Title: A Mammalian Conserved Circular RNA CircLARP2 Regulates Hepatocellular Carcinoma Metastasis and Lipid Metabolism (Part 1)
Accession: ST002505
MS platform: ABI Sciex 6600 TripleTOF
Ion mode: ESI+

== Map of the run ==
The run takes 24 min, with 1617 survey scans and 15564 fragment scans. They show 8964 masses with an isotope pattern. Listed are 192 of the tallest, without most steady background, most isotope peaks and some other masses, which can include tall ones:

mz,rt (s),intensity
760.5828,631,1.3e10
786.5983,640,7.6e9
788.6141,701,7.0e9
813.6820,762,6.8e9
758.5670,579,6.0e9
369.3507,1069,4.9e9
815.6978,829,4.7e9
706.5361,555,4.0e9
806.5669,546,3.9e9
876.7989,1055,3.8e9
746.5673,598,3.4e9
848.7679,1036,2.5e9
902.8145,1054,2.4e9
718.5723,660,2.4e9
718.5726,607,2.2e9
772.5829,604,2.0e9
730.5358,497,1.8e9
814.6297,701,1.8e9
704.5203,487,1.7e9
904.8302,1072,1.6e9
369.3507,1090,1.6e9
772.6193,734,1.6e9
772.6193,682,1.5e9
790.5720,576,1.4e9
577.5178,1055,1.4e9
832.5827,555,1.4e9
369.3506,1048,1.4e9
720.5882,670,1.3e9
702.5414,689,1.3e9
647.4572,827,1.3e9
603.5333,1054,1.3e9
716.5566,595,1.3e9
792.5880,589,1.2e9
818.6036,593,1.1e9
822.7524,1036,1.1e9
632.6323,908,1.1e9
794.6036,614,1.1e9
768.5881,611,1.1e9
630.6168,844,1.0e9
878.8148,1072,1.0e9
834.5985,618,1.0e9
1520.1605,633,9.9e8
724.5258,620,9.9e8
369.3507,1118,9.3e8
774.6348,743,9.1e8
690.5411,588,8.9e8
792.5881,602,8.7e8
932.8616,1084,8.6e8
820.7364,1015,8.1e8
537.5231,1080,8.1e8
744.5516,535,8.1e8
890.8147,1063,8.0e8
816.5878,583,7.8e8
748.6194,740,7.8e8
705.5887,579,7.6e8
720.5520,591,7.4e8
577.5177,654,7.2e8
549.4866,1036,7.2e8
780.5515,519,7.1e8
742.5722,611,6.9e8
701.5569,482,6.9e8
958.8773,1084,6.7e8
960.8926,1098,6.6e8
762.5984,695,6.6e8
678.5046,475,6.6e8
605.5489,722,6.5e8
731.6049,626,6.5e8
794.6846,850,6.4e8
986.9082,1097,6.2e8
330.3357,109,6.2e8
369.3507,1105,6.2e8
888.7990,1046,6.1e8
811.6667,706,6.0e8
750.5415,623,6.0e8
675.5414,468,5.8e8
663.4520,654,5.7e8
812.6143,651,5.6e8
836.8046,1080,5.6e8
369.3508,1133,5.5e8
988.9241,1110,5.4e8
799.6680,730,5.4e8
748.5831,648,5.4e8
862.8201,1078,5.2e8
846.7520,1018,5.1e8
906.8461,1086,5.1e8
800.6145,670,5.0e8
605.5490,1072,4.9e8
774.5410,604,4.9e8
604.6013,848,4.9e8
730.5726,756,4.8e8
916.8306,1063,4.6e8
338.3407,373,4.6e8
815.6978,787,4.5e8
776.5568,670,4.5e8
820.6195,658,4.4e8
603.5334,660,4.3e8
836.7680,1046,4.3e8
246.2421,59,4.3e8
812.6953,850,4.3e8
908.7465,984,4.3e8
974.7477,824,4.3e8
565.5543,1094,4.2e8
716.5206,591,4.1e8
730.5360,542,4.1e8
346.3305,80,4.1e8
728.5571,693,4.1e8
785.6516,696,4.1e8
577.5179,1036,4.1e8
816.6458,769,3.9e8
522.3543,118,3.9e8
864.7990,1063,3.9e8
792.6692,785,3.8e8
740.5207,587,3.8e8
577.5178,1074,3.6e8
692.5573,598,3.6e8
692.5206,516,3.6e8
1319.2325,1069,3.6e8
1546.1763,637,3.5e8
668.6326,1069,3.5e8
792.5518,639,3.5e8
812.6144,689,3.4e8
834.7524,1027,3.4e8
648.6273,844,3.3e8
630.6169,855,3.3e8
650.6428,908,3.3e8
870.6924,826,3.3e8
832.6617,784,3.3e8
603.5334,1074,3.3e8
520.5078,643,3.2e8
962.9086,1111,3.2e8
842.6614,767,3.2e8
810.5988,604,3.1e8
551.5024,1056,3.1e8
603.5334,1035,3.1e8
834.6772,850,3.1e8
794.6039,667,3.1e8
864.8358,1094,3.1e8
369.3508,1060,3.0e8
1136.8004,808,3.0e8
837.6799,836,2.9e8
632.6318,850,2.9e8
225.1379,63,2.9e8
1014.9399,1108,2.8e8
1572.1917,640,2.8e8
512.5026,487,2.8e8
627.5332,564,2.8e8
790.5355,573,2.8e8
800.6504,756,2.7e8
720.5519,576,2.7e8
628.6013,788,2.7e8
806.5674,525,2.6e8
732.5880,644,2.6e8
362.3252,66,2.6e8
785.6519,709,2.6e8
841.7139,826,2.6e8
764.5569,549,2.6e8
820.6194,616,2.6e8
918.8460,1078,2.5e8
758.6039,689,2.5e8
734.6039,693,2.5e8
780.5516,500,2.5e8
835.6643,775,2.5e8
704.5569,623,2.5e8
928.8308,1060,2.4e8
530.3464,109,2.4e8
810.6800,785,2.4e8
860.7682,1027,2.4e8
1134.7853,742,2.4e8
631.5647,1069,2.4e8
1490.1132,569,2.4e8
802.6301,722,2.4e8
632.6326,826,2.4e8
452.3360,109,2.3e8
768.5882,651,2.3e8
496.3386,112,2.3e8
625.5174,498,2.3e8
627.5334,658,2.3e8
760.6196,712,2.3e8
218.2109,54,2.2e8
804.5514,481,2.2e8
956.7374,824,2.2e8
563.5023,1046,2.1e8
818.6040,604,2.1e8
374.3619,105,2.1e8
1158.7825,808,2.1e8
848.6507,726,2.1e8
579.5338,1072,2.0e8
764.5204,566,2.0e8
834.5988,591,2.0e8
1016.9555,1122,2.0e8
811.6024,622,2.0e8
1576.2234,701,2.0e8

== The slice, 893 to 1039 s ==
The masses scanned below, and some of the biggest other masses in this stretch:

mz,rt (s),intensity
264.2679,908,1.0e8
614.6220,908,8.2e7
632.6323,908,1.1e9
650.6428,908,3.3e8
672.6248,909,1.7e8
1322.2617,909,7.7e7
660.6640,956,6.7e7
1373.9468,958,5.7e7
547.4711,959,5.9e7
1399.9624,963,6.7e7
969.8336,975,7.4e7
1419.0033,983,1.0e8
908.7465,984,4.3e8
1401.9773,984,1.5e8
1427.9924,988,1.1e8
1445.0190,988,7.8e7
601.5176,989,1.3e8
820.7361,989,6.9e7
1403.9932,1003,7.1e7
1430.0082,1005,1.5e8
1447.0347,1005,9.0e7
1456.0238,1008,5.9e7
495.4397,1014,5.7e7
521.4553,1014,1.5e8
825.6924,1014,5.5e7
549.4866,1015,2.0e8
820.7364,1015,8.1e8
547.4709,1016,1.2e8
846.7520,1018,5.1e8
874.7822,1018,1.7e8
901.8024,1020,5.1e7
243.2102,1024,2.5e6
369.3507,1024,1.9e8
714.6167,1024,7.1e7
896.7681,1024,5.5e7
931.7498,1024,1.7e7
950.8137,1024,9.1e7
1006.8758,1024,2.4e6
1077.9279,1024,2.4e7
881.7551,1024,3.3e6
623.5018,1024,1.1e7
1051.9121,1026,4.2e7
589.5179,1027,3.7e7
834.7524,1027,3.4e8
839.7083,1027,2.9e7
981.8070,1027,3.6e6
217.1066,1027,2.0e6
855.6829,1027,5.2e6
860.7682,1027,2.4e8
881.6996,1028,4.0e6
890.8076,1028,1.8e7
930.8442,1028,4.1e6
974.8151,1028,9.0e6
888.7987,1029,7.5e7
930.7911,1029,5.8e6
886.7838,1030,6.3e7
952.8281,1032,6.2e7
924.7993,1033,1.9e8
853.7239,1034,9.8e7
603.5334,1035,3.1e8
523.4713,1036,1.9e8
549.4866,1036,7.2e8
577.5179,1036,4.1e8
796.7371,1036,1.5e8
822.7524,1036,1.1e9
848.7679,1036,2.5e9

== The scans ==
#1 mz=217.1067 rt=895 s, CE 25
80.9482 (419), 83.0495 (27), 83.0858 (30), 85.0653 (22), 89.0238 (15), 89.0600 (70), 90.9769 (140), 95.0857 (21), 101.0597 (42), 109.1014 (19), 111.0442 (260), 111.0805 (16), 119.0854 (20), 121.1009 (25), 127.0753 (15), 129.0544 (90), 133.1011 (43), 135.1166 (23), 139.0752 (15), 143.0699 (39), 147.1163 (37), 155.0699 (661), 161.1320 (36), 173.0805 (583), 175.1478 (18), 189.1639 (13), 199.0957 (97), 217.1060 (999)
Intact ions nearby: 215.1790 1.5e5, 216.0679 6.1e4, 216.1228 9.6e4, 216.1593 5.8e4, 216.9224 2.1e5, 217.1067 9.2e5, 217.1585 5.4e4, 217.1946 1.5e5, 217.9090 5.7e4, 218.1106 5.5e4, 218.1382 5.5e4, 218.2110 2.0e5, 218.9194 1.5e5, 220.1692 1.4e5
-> C10H17O5+; most likely C10H16O5 as [M+H]+. No structure assigned.
Structure candidates, most likely first:
Lactone G (AA-DEG), O=C1CCCCC(=O)OCCOCCO1 as [M+H]+: 0.29
bis(2-hydroxyethyl) hexanedioate, O=C(CCCCC(=O)OCCO)OCCO as [M+H-H2O]+: 0.05
something else: 0.66
Fragment ions:
m/z 83.0495 C5H7O+
m/z 83.0858 C6H11+
m/z 89.0600 C4H9O2+
m/z 101.0597 C5H9O2+
m/z 111.0442 C6H7O2+
m/z 129.0544 C6H9O3+ (C4H8O2 lost)
m/z 143.0699 C7H11O3+ (C3H6O2 lost)
m/z 155.0699 C8H11O3+ (C2H6O2 lost)
m/z 173.0805 C8H13O4+ (C2H4O lost)
m/z 199.0957 C10H15O4+ (H2O lost)
m/z 217.1060 precursor

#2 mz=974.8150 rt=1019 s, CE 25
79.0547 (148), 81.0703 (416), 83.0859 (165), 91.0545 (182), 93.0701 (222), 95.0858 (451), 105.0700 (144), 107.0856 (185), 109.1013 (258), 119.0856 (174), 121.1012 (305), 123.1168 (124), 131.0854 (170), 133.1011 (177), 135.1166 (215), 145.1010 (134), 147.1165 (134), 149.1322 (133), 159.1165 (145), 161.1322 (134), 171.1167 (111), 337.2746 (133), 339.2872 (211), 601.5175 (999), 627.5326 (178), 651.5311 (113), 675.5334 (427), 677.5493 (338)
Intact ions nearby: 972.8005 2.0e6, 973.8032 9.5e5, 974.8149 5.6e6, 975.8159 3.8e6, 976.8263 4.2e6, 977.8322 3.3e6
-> [M+NH4]+ of TG 60:9, C63H104O6 (rule-based lipid annotation). Only the total of carbons and double bonds is known.
Fragment ions:
m/z 79.0547 C6H7+
m/z 81.0703 C6H9+
m/z 83.0859 C6H11+
m/z 91.0545 C7H7+
m/z 93.0701 C7H9+
m/z 95.0858 C7H11+
m/z 105.0700 C8H9+
m/z 107.0856 C8H11+
m/z 109.1013 C8H13+
m/z 119.0856 C9H11+
m/z 121.1012 C9H13+
m/z 123.1168 C9H15+
m/z 131.0854 C10H11+
m/z 133.1011 C10H13+
m/z 135.1166 C10H15+
m/z 145.1010 C11H13+
m/z 147.1165 C11H15+
m/z 149.1322 C11H17+
m/z 159.1165 C12H15+
m/z 161.1322 C12H17+
m/z 171.1167 C13H15+
m/z 337.2746 C21H37O3+
m/z 675.5334 C45H71O4+
m/z 677.5493 C45H73O4+

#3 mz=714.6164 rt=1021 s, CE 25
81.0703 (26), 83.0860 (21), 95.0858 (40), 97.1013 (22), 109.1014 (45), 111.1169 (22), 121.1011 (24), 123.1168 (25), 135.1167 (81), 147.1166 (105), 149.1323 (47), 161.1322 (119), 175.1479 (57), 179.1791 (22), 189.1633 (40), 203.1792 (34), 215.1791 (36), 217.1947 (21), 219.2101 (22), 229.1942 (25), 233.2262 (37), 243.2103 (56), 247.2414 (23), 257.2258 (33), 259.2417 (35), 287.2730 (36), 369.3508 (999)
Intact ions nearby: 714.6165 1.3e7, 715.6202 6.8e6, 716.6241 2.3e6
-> Fragments are those of a cholesteryl ester. Mass fits CE 22:6, C49H76O2, as [M+NH4]+.
Fragment ions:
m/z 95.0858 C7H11+
m/z 109.1014 C8H13+
m/z 135.1167 C10H15+
m/z 147.1166 C11H15+
m/z 149.1323 C11H17+
m/z 161.1322 C12H17+
m/z 175.1479 C13H19+
m/z 189.1633 C14H21+
m/z 243.2103 C18H27+
m/z 369.3508 C27H45+

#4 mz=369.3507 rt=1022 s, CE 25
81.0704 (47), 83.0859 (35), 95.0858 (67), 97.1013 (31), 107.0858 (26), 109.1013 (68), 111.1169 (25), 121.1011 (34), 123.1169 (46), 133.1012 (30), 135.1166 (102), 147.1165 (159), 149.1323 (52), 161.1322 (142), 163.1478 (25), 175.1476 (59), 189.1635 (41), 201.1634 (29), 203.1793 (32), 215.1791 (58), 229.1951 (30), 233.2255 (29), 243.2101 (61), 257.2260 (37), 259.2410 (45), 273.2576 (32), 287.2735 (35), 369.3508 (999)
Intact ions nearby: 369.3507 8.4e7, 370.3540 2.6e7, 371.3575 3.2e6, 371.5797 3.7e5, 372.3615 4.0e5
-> Ion formula C27H45+; adduct and structure open. Likely class: Steroids and steroid derivatives.
Fragment ions:
m/z 81.0704 C6H9+
m/z 83.0859 C6H11+
m/z 95.0858 C7H11+
m/z 97.1013 C7H13+
m/z 107.0858 C8H11+
m/z 109.1013 C8H13+
m/z 111.1169 C8H15+
m/z 121.1011 C9H13+
m/z 123.1169 C9H15+
m/z 133.1012 C10H13+
m/z 135.1166 C10H15+
m/z 147.1165 C11H15+
m/z 149.1323 C11H17+
m/z 161.1322 C12H17+
m/z 163.1478 C12H19+
m/z 175.1476 C13H19+
m/z 189.1635 C14H21+
m/z 201.1634 C15H21+
m/z 203.1793 C15H23+
m/z 215.1791 C16H23+
m/z 229.1951 C17H25+
m/z 243.2101 C18H27+
m/z 257.2260 C19H29+
m/z 273.2576 C20H33+ (C7H12 lost)
m/z 287.2735 C21H35+ (C6H10 lost)
m/z 369.3508 precursor

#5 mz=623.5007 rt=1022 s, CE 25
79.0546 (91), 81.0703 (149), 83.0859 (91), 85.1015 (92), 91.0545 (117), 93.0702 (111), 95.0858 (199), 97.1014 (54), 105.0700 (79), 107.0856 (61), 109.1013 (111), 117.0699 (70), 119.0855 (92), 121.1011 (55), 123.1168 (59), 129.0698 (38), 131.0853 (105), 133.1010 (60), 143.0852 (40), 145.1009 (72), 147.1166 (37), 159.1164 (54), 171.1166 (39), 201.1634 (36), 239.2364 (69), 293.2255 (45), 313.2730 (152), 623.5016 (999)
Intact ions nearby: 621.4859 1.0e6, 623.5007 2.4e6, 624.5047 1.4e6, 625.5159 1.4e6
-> C41H67O4+; most likely C41H68O5 as [M+H-H2O]+. No structure assigned. Likely class: Glycerolipids.
Fragment ions:
m/z 79.0546 C6H7+
m/z 81.0703 C6H9+
m/z 83.0859 C6H11+
m/z 85.1015 C6H13+
m/z 91.0545 C7H7+
m/z 93.0702 C7H9+
m/z 95.0858 C7H11+
m/z 97.1014 C7H13+
m/z 105.0700 C8H9+
m/z 107.0856 C8H11+
m/z 109.1013 C8H13+
m/z 117.0699 C9H9+
m/z 119.0855 C9H11+
m/z 121.1011 C9H13+
m/z 123.1168 C9H15+
m/z 129.0698 C10H9+
m/z 131.0853 C10H11+
m/z 133.1010 C10H13+
m/z 143.0852 C11H11+
m/z 145.1009 C11H13+
m/z 147.1166 C11H15+
m/z 159.1164 C12H15+
m/z 171.1166 C13H15+
m/z 201.1634 C15H21+
m/z 239.2364 C16H31O+
m/z 313.2730 C19H37O3+
m/z 623.5016 precursor

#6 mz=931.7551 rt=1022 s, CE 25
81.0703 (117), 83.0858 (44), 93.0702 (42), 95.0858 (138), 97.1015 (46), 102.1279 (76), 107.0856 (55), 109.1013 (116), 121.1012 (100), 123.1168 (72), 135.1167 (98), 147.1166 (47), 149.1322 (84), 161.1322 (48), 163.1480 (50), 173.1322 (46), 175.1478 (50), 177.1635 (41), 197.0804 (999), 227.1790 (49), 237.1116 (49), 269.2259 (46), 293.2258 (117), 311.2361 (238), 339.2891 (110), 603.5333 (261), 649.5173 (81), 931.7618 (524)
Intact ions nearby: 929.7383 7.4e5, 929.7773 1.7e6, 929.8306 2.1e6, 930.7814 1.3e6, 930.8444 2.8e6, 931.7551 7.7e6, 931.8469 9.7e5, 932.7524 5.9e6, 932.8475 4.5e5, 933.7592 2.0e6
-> By mass alone: 163.1480 C12H19+, 149.1322 C11H17+, 135.1167 C10H15+, 123.1168 C9H15+, 121.1012 C9H13+, 109.1013 C8H13+, 107.0856 C8H11+, 102.1279 C6H16N+, 95.0858 C7H11+, 81.0703 C6H9+.

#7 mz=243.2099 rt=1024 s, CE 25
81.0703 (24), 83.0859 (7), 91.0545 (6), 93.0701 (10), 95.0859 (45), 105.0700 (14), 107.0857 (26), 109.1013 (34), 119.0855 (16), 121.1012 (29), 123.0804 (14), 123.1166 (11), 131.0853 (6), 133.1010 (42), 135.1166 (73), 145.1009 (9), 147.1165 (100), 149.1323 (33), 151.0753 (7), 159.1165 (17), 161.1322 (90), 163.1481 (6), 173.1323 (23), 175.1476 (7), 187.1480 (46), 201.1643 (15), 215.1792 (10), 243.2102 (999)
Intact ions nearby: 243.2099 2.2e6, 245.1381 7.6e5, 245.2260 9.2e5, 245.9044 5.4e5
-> Appears at about the same time as scan 4, whose fragments include this mass, so it may be a piece broken off in the ion source. From this scan alone: Ion formula C18H27+; adduct and structure open.
Fragment ions:
m/z 81.0703 C6H9+
m/z 83.0859 C6H11+
m/z 91.0545 C7H7+
m/z 93.0701 C7H9+
m/z 95.0859 C7H11+
m/z 105.0700 C8H9+
m/z 107.0857 C8H11+
m/z 109.1013 C8H13+
m/z 119.0855 C9H11+
m/z 121.1012 C9H13+
m/z 123.1166 C9H15+
m/z 131.0853 C10H11+
m/z 133.1010 C10H13+
m/z 135.1166 C10H15+
m/z 145.1009 C11H13+ (C7H14 lost)
m/z 147.1165 C11H15+ (C7H12 lost)
m/z 149.1323 C11H17+ (C7H10 lost)
m/z 159.1165 C12H15+ (C6H12 lost)
m/z 161.1322 C12H17+ (C6H10 lost)
m/z 163.1481 C12H19+ (C6H8 lost)
m/z 173.1323 C13H17+ (C5H10 lost)
m/z 175.1476 C13H19+ (C5H8 lost)
m/z 187.1480 C14H19+ (C4H8 lost)
m/z 201.1643 C15H21+ (C3H6 lost)
m/z 215.1792 C16H23+ (C2H4 lost)
m/z 243.2102 precursor

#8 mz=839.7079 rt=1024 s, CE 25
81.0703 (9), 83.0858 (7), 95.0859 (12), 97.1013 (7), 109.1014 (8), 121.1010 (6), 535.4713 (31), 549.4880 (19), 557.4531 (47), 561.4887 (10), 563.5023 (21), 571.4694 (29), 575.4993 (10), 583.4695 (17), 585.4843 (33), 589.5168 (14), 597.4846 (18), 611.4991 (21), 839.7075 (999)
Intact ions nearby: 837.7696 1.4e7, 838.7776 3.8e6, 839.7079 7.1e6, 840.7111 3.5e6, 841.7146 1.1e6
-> C52H96NaO6+; most likely C52H96O6 as [M+Na]+. No structure assigned. Likely class: Glycerolipids.
Fragment ions:
m/z 81.0703 C6H9+
m/z 83.0858 C6H11+
m/z 95.0859 C7H11+
m/z 97.1013 C7H13+
m/z 109.1014 C8H13+
m/z 121.1010 C9H13+
m/z 549.4880 C35H65O4+
m/z 557.4531 C34H62NaO4+
m/z 561.4887 C36H65O4+
m/z 571.4694 C35H64NaO4+
m/z 583.4695 C36H64NaO4+
m/z 585.4843 C36H66NaO4+
m/z 589.5168 C36H70NaO4+
m/z 597.4846 C37H66NaO4+
m/z 839.7075 precursor

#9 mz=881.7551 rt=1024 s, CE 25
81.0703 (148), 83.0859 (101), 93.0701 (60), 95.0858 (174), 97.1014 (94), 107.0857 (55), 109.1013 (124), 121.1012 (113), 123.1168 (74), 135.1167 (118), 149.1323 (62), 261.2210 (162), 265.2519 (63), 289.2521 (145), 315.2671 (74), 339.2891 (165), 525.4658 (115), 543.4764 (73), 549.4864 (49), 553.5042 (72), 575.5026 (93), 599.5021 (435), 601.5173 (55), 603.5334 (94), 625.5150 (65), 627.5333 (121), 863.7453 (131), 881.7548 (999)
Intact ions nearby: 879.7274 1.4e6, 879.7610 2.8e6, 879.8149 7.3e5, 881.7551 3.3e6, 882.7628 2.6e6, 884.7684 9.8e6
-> C57H101O6+; most likely C57H100O6 as [M+H]+. No structure assigned. Likely class: Glycerolipids.
Fragment ions:
m/z 81.0703 C6H9+
m/z 83.0859 C6H11+
m/z 93.0701 C7H9+
m/z 95.0858 C7H11+
m/z 97.1014 C7H13+
m/z 107.0857 C8H11+
m/z 109.1013 C8H13+
m/z 121.1012 C9H13+
m/z 123.1168 C9H15+
m/z 135.1167 C10H15+
m/z 149.1323 C11H17+
m/z 261.2210 C18H29O+
m/z 265.2519 C18H33O+
m/z 289.2521 C20H33O+
m/z 339.2891 C21H39O3+
m/z 525.4658 C36H61O2+
m/z 543.4764 C36H63O3+
m/z 549.4864 C35H65O4+
m/z 575.5026 C37H67O4+
m/z 599.5021 C39H67O4+
m/z 603.5334 C39H71O4+
m/z 627.5333 C41H71O4+
m/z 881.7548 precursor

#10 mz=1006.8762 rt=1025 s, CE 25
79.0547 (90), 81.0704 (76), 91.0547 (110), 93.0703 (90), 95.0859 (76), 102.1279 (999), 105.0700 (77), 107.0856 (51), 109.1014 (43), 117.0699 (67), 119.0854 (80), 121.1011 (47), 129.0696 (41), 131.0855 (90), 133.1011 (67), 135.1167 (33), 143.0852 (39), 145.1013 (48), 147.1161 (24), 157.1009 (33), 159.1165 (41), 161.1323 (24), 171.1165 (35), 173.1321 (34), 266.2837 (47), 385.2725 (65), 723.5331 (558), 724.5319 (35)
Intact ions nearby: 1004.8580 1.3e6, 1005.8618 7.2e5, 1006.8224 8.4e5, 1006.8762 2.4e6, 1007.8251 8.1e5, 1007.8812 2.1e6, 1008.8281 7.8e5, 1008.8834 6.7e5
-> Ion formula probably C65H116NO6+.
Fragment ions:
m/z 79.0547 C6H7+
m/z 81.0704 C6H9+
m/z 91.0547 C7H7+
m/z 93.0703 C7H9+
m/z 95.0859 C7H11+
m/z 105.0700 C8H9+
m/z 107.0856 C8H11+
m/z 109.1014 C8H13+
m/z 117.0699 C9H9+
m/z 119.0854 C9H11+
m/z 121.1011 C9H13+
m/z 129.0696 C10H9+
m/z 131.0855 C10H11+
m/z 133.1011 C10H13+
m/z 145.1013 C11H13+
m/z 159.1165 C12H15+
m/z 266.2837 C18H36N+

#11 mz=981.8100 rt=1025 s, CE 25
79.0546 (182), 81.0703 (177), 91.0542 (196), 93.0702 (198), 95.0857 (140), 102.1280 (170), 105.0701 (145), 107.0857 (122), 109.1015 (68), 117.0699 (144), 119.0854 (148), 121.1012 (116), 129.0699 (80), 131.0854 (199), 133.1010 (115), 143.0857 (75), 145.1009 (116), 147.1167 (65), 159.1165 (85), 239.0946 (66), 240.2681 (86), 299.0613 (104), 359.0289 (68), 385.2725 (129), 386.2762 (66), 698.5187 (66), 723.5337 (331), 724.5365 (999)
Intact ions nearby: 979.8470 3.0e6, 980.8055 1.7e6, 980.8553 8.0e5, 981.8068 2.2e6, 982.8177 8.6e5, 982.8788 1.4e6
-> By mass alone: 159.1165 C12H15+, 147.1167 C11H15+, 145.1009 C11H13+, 143.0857 C11H11+, 133.1010 C10H13+, 131.0854 C10H11+, 129.0699 C10H9+, 121.1012 C9H13+, 119.0854 C9H11+, 117.0699 C9H9+, 109.1015 C8H13+, 107.0857 C8H11+, 105.0701 C8H9+, 102.1280 C6H16N+, 95.0857 C7H11+, 93.0702 C7H9+, 91.0542 C7H7+, 81.0703 C6H9+, 79.0546 C6H7+.

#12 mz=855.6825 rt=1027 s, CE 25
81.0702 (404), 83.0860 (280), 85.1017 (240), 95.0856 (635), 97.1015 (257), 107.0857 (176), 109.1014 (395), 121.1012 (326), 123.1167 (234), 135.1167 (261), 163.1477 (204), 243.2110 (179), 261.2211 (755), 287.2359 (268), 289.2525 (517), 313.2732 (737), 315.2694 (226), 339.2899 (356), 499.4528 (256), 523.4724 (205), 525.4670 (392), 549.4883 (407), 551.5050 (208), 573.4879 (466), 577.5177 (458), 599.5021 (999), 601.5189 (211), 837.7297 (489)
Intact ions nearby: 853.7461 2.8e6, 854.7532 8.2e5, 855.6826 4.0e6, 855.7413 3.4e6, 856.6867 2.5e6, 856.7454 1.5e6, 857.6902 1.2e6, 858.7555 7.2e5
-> Appears at about the same time as scan 8, and together they fit one molecule, C52H96O6, as [M+Na]+ there and [M+K]+ here. That would make the ion C52H96KO6+.
Fragment ions:
m/z 81.0702 C6H9+
m/z 83.0860 C6H11+
m/z 85.1017 C6H13+
m/z 95.0856 C7H11+
m/z 97.1015 C7H13+
m/z 107.0857 C8H11+
m/z 109.1014 C8H13+
m/z 121.1012 C9H13+
m/z 123.1167 C9H15+
m/z 135.1167 C10H15+
m/z 163.1477 C12H19+
m/z 243.2110 C18H27+
m/z 261.2211 C18H29O+
m/z 289.2525 C20H33O+
m/z 313.2732 C19H37O3+
m/z 315.2694 C22H35O+
m/z 339.2899 C21H39O3+
m/z 499.4528 C34H59O2+
m/z 523.4724 C33H63O4+
m/z 525.4670 C36H61O2+
m/z 549.4883 C35H65O4+
m/z 551.5050 C35H67O4+
m/z 573.4879 C37H65O4+
m/z 577.5177 C37H69O4+
m/z 599.5021 C39H67O4+
m/z 601.5189 C39H69O4+

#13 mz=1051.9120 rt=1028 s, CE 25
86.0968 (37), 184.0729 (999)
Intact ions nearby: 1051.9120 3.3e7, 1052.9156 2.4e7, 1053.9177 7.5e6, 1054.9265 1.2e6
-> C63H124N2O7P+; most likely C63H120NO7P as [M+NH4]+. No structure assigned.
Structure candidates for C63H123N2O7P [M+H]+, most likely first:
CCCCCCCCC=CCCCCCCCCCCCCCC(=O)OC(C=CCCCCCCCCCCCCC)C(COP(=O)([O-])OCC[N+](C)(C)C)NC(=O)CCCCCCCCCCCCCCC: 0.06
CCCCCCCCC=CCCCCCCCCCCCC(=O)OC(C=CCCCCCCCCCCCCC)C(COP(=O)([O-])OCC[N+](C)(C)C)NC(=O)CCCCCCCCCCCCCCCCC: 0.04
something else: 0.90
Fragment ions:
m/z 184.0729 C5H15NO4P+

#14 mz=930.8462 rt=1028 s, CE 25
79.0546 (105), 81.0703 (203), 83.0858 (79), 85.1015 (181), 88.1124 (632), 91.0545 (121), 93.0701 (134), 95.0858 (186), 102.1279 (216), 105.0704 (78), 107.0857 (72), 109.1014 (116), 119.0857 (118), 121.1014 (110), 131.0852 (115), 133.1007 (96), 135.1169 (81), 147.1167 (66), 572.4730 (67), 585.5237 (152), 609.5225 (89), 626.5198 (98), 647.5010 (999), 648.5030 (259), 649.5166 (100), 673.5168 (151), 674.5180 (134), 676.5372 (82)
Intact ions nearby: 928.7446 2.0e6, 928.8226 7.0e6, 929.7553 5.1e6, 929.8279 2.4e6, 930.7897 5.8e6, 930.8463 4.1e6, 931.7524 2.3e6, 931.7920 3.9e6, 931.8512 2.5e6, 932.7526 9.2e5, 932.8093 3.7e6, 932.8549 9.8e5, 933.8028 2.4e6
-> Ion formula probably C59H112NO6+. The spectrum may be mixed.
Fragment ions:
m/z 79.0546 C6H7+
m/z 81.0703 C6H9+
m/z 83.0858 C6H11+
m/z 85.1015 C6H13+
m/z 91.0545 C7H7+
m/z 93.0701 C7H9+
m/z 95.0858 C7H11+
m/z 105.0704 C8H9+
m/z 107.0857 C8H11+
m/z 109.1014 C8H13+
m/z 119.0857 C9H11+
m/z 121.1014 C9H13+
m/z 131.0852 C10H11+
m/z 133.1007 C10H13+
m/z 135.1169 C10H15+
m/z 147.1167 C11H15+
m/z 585.5237 C39H69O3+

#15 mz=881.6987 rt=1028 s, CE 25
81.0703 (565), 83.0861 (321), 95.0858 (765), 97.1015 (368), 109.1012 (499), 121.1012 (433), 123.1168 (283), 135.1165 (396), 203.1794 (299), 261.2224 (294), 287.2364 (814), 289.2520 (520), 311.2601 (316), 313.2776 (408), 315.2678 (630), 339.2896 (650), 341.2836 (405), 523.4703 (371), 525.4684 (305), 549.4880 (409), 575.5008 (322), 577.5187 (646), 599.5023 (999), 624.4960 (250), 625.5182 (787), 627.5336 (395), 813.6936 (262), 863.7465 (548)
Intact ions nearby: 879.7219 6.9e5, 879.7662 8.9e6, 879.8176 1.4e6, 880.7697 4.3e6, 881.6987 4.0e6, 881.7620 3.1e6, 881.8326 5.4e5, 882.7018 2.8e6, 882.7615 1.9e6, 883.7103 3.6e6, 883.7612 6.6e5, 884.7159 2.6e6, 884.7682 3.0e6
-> Ion formula probably C54H98KO6+.
Fragment ions:
m/z 81.0703 C6H9+
m/z 83.0861 C6H11+
m/z 95.0858 C7H11+
m/z 97.1015 C7H13+
m/z 109.1012 C8H13+
m/z 121.1012 C9H13+
m/z 123.1168 C9H15+
m/z 135.1165 C10H15+
m/z 203.1794 C15H23+
m/z 261.2224 C18H29O+
m/z 287.2364 C20H31O+
m/z 289.2520 C20H33O+
m/z 315.2678 C22H35O+
m/z 339.2896 C21H39O3+
m/z 341.2836 C24H37O+
m/z 525.4684 C36H61O2+
m/z 549.4880 C35H65O4+
m/z 577.5187 C37H69O4+
m/z 599.5023 C39H67O4+
m/z 627.5336 C41H71O4+

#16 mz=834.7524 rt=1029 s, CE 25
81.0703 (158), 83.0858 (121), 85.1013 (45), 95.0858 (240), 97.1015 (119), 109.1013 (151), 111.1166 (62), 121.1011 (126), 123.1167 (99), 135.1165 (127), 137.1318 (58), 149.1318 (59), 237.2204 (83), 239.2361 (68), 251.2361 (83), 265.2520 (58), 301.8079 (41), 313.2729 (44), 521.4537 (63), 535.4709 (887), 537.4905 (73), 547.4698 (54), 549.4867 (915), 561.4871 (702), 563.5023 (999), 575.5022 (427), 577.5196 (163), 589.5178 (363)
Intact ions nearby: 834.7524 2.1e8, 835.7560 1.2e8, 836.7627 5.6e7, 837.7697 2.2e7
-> Comes out with scan 8, and together they fit one molecule, C52H96O6, as [M+Na]+ there and [M+NH4]+ here. Level 3: TG 49:2 | C52H96O6 | [M+NH4]+.
Fragment ions:
m/z 81.0703 C6H9+
m/z 83.0858 C6H11+
m/z 85.1013 C6H13+
m/z 95.0858 C7H11+
m/z 97.1015 C7H13+
m/z 109.1013 C8H13+
m/z 111.1166 C8H15+
m/z 121.1011 C9H13+
m/z 123.1167 C9H15+
m/z 135.1165 C10H15+
m/z 137.1318 C10H17+
m/z 149.1318 C11H17+
m/z 265.2520 C18H33O+
m/z 535.4709 C34H63O4+
m/z 549.4867 C35H65O4+
m/z 561.4871 C36H65O4+
m/z 563.5023 C36H67O4+
m/z 575.5022 C37H67O4+
m/z 577.5196 C37H69O4+
m/z 589.5178 C38H69O4+

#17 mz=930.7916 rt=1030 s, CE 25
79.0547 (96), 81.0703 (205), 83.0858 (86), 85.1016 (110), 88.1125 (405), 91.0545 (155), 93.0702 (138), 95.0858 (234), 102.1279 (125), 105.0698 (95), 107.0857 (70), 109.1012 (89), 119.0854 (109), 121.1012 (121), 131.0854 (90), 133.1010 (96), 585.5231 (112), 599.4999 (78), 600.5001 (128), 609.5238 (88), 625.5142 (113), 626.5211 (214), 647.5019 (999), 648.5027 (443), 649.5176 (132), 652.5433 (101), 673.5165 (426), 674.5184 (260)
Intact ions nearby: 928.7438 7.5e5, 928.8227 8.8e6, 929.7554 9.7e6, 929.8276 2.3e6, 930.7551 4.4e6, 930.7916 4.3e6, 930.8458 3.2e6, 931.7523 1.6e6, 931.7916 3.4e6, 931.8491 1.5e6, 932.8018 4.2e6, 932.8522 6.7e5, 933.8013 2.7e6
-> By mass alone: 133.1010 C10H13+, 131.0854 C10H11+, 121.1012 C9H13+, 119.0854 C9H11+, 109.1012 C8H13+, 107.0857 C8H11+, 105.0698 C8H9+, 102.1279 C6H16N+, 95.0858 C7H11+, 93.0702 C7H9+, 91.0545 C7H7+, 88.1125 C5H14N+, 85.1016 C6H13+, 83.0858 C6H11+, 81.0703 C6H9+, 79.0547 C6H7+. The spectrum may be mixed.

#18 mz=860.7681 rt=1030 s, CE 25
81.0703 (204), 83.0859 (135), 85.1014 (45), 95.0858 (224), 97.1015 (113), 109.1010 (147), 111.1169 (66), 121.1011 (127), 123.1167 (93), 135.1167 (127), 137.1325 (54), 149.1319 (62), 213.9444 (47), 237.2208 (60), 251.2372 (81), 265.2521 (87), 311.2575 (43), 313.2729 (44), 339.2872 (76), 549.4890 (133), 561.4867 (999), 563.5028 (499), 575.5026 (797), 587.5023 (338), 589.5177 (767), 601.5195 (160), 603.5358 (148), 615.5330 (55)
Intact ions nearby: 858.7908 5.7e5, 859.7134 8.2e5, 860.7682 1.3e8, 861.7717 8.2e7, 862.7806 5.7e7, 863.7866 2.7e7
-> triacylglycerol; TG 51:3; C54H98O6; [M+NH4]+.
Fragment ions:
m/z 81.0703 C6H9+
m/z 83.0859 C6H11+
m/z 85.1014 C6H13+
m/z 95.0858 C7H11+
m/z 97.1015 C7H13+
m/z 109.1010 C8H13+
m/z 111.1169 C8H15+
m/z 121.1011 C9H13+
m/z 123.1167 C9H15+
m/z 135.1167 C10H15+
m/z 137.1325 C10H17+
m/z 149.1319 C11H17+
m/z 237.2208 C16H29O+
m/z 251.2372 C17H31O+
m/z 265.2521 C18H33O+
m/z 311.2575 C19H35O3+
m/z 549.4890 C35H65O4+
m/z 561.4867 C36H65O4+
m/z 563.5028 C36H67O4+
m/z 575.5026 C37H67O4+
m/z 587.5023 C38H67O4+
m/z 589.5177 C38H69O4+
m/z 601.5195 C39H69O4+
m/z 603.5358 C39H71O4+

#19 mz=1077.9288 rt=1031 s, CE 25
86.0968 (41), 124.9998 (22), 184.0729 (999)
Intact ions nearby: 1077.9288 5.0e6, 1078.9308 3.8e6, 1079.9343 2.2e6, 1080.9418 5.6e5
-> Ion formula probably C65H126N2O7P+.
Fragment ions:
m/z 86.0968 C5H12N+
m/z 184.0729 C5H15NO4P+

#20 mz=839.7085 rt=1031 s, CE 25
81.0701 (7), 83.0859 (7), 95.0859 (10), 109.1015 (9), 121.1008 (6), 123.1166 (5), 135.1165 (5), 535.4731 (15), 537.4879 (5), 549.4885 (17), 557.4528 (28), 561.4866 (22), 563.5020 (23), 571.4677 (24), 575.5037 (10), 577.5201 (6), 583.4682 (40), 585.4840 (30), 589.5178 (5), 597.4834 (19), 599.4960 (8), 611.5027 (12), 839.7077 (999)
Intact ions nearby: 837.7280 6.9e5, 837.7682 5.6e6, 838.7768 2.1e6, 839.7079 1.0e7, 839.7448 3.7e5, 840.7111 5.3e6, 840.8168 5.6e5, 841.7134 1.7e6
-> Elutes with scan 16, and the two masses fit one molecule, C52H96O6, as [M+NH4]+ there and [M+Na]+ here. The ion is then C52H96NaO6+.
Fragment ions:
m/z 81.0701 C6H9+
m/z 83.0859 C6H11+
m/z 95.0859 C7H11+
m/z 109.1015 C8H13+
m/z 121.1008 C9H13+
m/z 123.1166 C9H15+
m/z 135.1165 C10H15+
m/z 535.4731 C34H63O4+
m/z 537.4879 C34H65O4+
m/z 549.4885 C35H65O4+
m/z 557.4528 C34H62NaO4+
m/z 563.5020 C34H68NaO4+
m/z 575.5037 C37H67O4+
m/z 577.5201 C37H69O4+
m/z 585.4840 C36H66NaO4+
m/z 611.5027 C38H68NaO4+
m/z 839.7077 precursor

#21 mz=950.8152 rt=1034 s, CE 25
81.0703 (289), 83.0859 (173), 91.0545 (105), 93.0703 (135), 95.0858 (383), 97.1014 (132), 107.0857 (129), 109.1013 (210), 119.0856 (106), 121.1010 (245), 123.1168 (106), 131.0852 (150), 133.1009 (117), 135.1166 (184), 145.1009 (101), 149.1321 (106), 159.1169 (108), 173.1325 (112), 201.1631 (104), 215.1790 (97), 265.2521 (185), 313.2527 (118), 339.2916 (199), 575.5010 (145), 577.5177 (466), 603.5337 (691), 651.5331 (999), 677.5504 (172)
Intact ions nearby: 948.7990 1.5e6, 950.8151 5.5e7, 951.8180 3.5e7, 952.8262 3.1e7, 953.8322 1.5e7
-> [M+NH4]+ of TG 58:7, C61H104O6 (rule-based lipid annotation). Sum composition; the individual chains are not resolved.
Fragment ions:
m/z 81.0703 C6H9+
m/z 83.0859 C6H11+
m/z 91.0545 C7H7+
m/z 93.0703 C7H9+
m/z 95.0858 C7H11+
m/z 97.1014 C7H13+
m/z 107.0857 C8H11+
m/z 109.1013 C8H13+
m/z 119.0856 C9H11+
m/z 121.1010 C9H13+
m/z 123.1168 C9H15+
m/z 131.0852 C10H11+
m/z 133.1009 C10H13+
m/z 135.1166 C10H15+
m/z 145.1009 C11H13+
m/z 149.1321 C11H17+
m/z 159.1169 C12H15+
m/z 173.1325 C13H17+
m/z 201.1631 C15H21+
m/z 215.1790 C16H23+
m/z 265.2521 C18H33O+
m/z 313.2527 C22H33O+
m/z 339.2916 C24H37N+•
m/z 577.5177 C37H69O4+
m/z 603.5337 C39H71O4+
m/z 651.5331 C43H71O4+
m/z 677.5504 C45H73O4+

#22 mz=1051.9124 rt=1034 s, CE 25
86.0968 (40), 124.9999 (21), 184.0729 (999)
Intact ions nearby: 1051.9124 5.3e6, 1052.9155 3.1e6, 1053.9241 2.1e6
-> C63H124N2O7P+; most likely C63H120NO7P as [M+NH4]+. No structure assigned.
Structure candidates for C63H123N2O7P [M+H]+, most likely first:
CCCCCCCCC=CCCCCCCCCCCCCCC(=O)OC(C=CCCCCCCCCCCCCC)C(COP(=O)([O-])OCC[N+](C)(C)C)NC(=O)CCCCCCCCCCCCCCC: 0.06
CCCCCCCCC=CCCCCCCCCCCCC(=O)OC(C=CCCCCCCCCCCCCC)C(COP(=O)([O-])OCC[N+](C)(C)C)NC(=O)CCCCCCCCCCCCCCCCC: 0.04
something else: 0.90
Fragment ions:
m/z 86.0968 C5H12N+
m/z 184.0729 C5H15NO4P+

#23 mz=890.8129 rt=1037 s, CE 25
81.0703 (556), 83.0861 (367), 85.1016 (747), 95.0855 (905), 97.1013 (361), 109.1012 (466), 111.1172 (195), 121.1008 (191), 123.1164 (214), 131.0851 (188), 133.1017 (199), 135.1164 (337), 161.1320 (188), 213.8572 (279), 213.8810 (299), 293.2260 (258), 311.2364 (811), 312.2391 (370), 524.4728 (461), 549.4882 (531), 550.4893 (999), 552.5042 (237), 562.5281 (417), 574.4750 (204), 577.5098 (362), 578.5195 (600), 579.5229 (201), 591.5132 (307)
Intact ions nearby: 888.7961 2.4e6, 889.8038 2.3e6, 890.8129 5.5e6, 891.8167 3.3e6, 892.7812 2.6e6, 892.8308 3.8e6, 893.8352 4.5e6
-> Ion formula probably C56H108NO6+. This scan alone may not settle the call.
Fragment ions:
m/z 81.0703 C6H9+
m/z 83.0861 C6H11+
m/z 85.1016 C6H13+
m/z 95.0855 C7H11+
m/z 97.1013 C7H13+
m/z 109.1012 C8H13+
m/z 111.1172 C8H15+
m/z 121.1008 C9H13+
m/z 123.1164 C9H15+
m/z 131.0851 C10H11+
m/z 133.1017 C10H13+
m/z 135.1164 C10H15+
m/z 161.1320 C12H17+
m/z 293.2260 C22H29+
m/z 311.2364 C22H31O+
m/z 549.4882 C35H65O4+

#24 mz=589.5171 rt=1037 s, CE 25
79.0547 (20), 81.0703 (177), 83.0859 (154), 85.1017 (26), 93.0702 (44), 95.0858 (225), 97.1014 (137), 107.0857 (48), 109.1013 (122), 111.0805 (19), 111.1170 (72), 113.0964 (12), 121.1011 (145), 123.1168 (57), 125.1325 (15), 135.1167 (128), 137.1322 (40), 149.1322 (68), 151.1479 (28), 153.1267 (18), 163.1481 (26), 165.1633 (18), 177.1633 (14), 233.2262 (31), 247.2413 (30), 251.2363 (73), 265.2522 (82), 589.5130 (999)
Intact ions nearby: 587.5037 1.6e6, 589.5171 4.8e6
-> Appears at about the same time as scan 16, whose fragments include this mass, so it may be a piece broken off in the ion source. From this scan alone: Formula candidates: C38H69O4+, score 0.89. Under C38H69O4+: assigned product ions: 265.2522 C18H33O+, 251.2363 C17H31O+, 247.2413 C18H31+, 233.2262 C17H29+, 177.1633 C13H21+, 165.1633 C12H21+, 163.1481 C12H19+, 153.1267 C10H17O+, 151.1479 C11H19+, 149.1322 C11H17+, 137.1322 C10H17+, 135.1167 C10H15+, 125.1325 C9H17+, 123.1168 C9H15+, 121.1011 C9H13+, 113.0964 C7H13O+, 111.1170 C8H15+, 111.0805 C7H11O+, 109.1013 C8H13+, 107.0857 C8H11+, 97.1014 C7H13+, 95.0858 C7H11+, 93.0702 C7H9+, 85.1017 C6H13+, 83.0859 C6H11+, 81.0703 C6H9+, 79.0547 C6H7+.

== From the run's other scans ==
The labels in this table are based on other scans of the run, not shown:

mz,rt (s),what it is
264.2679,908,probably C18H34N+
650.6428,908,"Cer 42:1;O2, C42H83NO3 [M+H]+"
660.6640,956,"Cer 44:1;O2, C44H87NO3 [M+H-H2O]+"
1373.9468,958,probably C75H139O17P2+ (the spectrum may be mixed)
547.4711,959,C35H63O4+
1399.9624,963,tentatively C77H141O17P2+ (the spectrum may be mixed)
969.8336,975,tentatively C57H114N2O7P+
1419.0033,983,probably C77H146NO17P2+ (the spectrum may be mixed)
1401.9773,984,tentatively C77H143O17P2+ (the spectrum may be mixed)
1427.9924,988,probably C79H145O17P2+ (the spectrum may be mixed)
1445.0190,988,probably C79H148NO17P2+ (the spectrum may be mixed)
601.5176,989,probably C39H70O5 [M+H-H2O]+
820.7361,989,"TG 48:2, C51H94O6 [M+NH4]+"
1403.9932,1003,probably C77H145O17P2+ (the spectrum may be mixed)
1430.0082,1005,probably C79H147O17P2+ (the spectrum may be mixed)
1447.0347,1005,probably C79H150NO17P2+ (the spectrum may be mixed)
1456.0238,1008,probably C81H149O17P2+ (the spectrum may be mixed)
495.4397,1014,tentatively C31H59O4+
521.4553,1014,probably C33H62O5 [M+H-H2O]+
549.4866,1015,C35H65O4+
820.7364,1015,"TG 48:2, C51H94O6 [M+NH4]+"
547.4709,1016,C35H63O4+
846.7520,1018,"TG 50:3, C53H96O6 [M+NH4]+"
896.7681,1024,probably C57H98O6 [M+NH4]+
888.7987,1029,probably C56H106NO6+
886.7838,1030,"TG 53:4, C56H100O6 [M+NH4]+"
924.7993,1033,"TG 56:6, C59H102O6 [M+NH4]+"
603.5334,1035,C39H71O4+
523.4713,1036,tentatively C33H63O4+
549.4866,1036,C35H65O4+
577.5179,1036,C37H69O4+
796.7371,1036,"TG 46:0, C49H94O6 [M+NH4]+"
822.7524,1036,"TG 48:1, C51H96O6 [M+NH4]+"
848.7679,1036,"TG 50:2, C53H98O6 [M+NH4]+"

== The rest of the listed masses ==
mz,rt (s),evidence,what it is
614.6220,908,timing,probably [M+H-2H2O]+ of the molecule that gives 650.6428 (Cer 42:1;O2)
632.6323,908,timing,probably [M+H-H2O]+ of the molecule that gives 650.6428 (Cer 42:1;O2)
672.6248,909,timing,probably [M+Na]+ of the molecule that gives 650.6428 (Cer 42:1;O2)
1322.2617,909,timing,probably [2M+Na]+ of the molecule that gives 650.6428 (Cer 42:1;O2)
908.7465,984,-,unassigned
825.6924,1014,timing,probably [M+Na]+ of the molecule that gives 820.7364 (TG 48:2)
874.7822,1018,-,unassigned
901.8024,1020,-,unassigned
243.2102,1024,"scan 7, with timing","C18H27+, probably an in-source fragment of the molecule that gives 369.3507 (C27H45+)"
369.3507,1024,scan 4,C27H45+
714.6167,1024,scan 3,"CE 22:6, C49H76O2 [M+NH4]+"
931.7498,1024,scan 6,unassigned
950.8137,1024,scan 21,"TG 58:7, C61H104O6 [M+NH4]+"
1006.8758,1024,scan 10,tentatively C65H116NO6+
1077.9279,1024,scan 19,tentatively C65H126N2O7P+
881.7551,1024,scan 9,probably C57H100O6 [M+H]+
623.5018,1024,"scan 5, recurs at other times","probably C41H68O5 [M+H-H2O]+ (perhaps background, or a peak's tail)"
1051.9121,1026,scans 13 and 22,probably C63H120NO7P [M+NH4]+
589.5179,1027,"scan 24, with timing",probably an in-source fragment of the molecule that gives 834.7524 (TG 49:2)
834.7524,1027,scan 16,"TG 49:2, C52H96O6 [M+NH4]+"
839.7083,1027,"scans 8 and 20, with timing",probably [M+Na]+ of the molecule that gives 834.7524 (TG 49:2)
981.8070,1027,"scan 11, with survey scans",probably an isotope peak of 980.8042
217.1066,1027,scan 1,probably C10H16O5 [M+H]+
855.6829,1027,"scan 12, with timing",probably [M+K]+ of the molecule that gives 834.7524 (TG 49:2)
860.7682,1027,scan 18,"TG 51:3, C54H98O6 [M+NH4]+"
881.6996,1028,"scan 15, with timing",probably [M+K]+ of the molecule that gives 860.7682 (TG 51:3)
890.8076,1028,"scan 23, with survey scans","probably an isotope peak of 888.7987, and not the ion that its scan alone suggests"
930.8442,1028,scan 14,tentatively C59H112NO6+ (the spectrum may be mixed)
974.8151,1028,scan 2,"TG 60:9, C63H104O6 [M+NH4]+"
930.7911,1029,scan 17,unassigned
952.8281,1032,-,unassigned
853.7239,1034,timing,probably [M+Na]+ of the molecule that gives 848.7679 (TG 50:2)

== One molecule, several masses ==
- At 908 s, 5 masses probably come from one molecule, Cer 42:1;O2 (C42H83NO3): 650.6428 [M+H]+, 672.6248 [M+Na]+, 632.6323 [M+H-H2O]+, 614.6220 [M+H-2H2O]+ and 1322.2617 [2M+Na]+.
- At 1015 s, 2 masses probably come from one molecule, TG 48:2 (C51H94O6): 820.7364 [M+NH4]+ and 825.6924 [M+Na]+.
- At 1027 s, 4 masses probably come from one molecule, TG 49:2 (C52H96O6): 834.7524 [M+NH4]+, 839.7083 [M+Na]+, 855.6829 [M+K]+ and 589.5179 fragment.
- At 1027 s, 2 masses probably come from one molecule, TG 51:3 (C54H98O6): 860.7682 [M+NH4]+ and 881.6996 [M+K]+.
- At 1036 s, 2 masses probably come from one molecule, TG 50:2 (C53H98O6): 848.7679 [M+NH4]+ and 853.7239 [M+Na]+.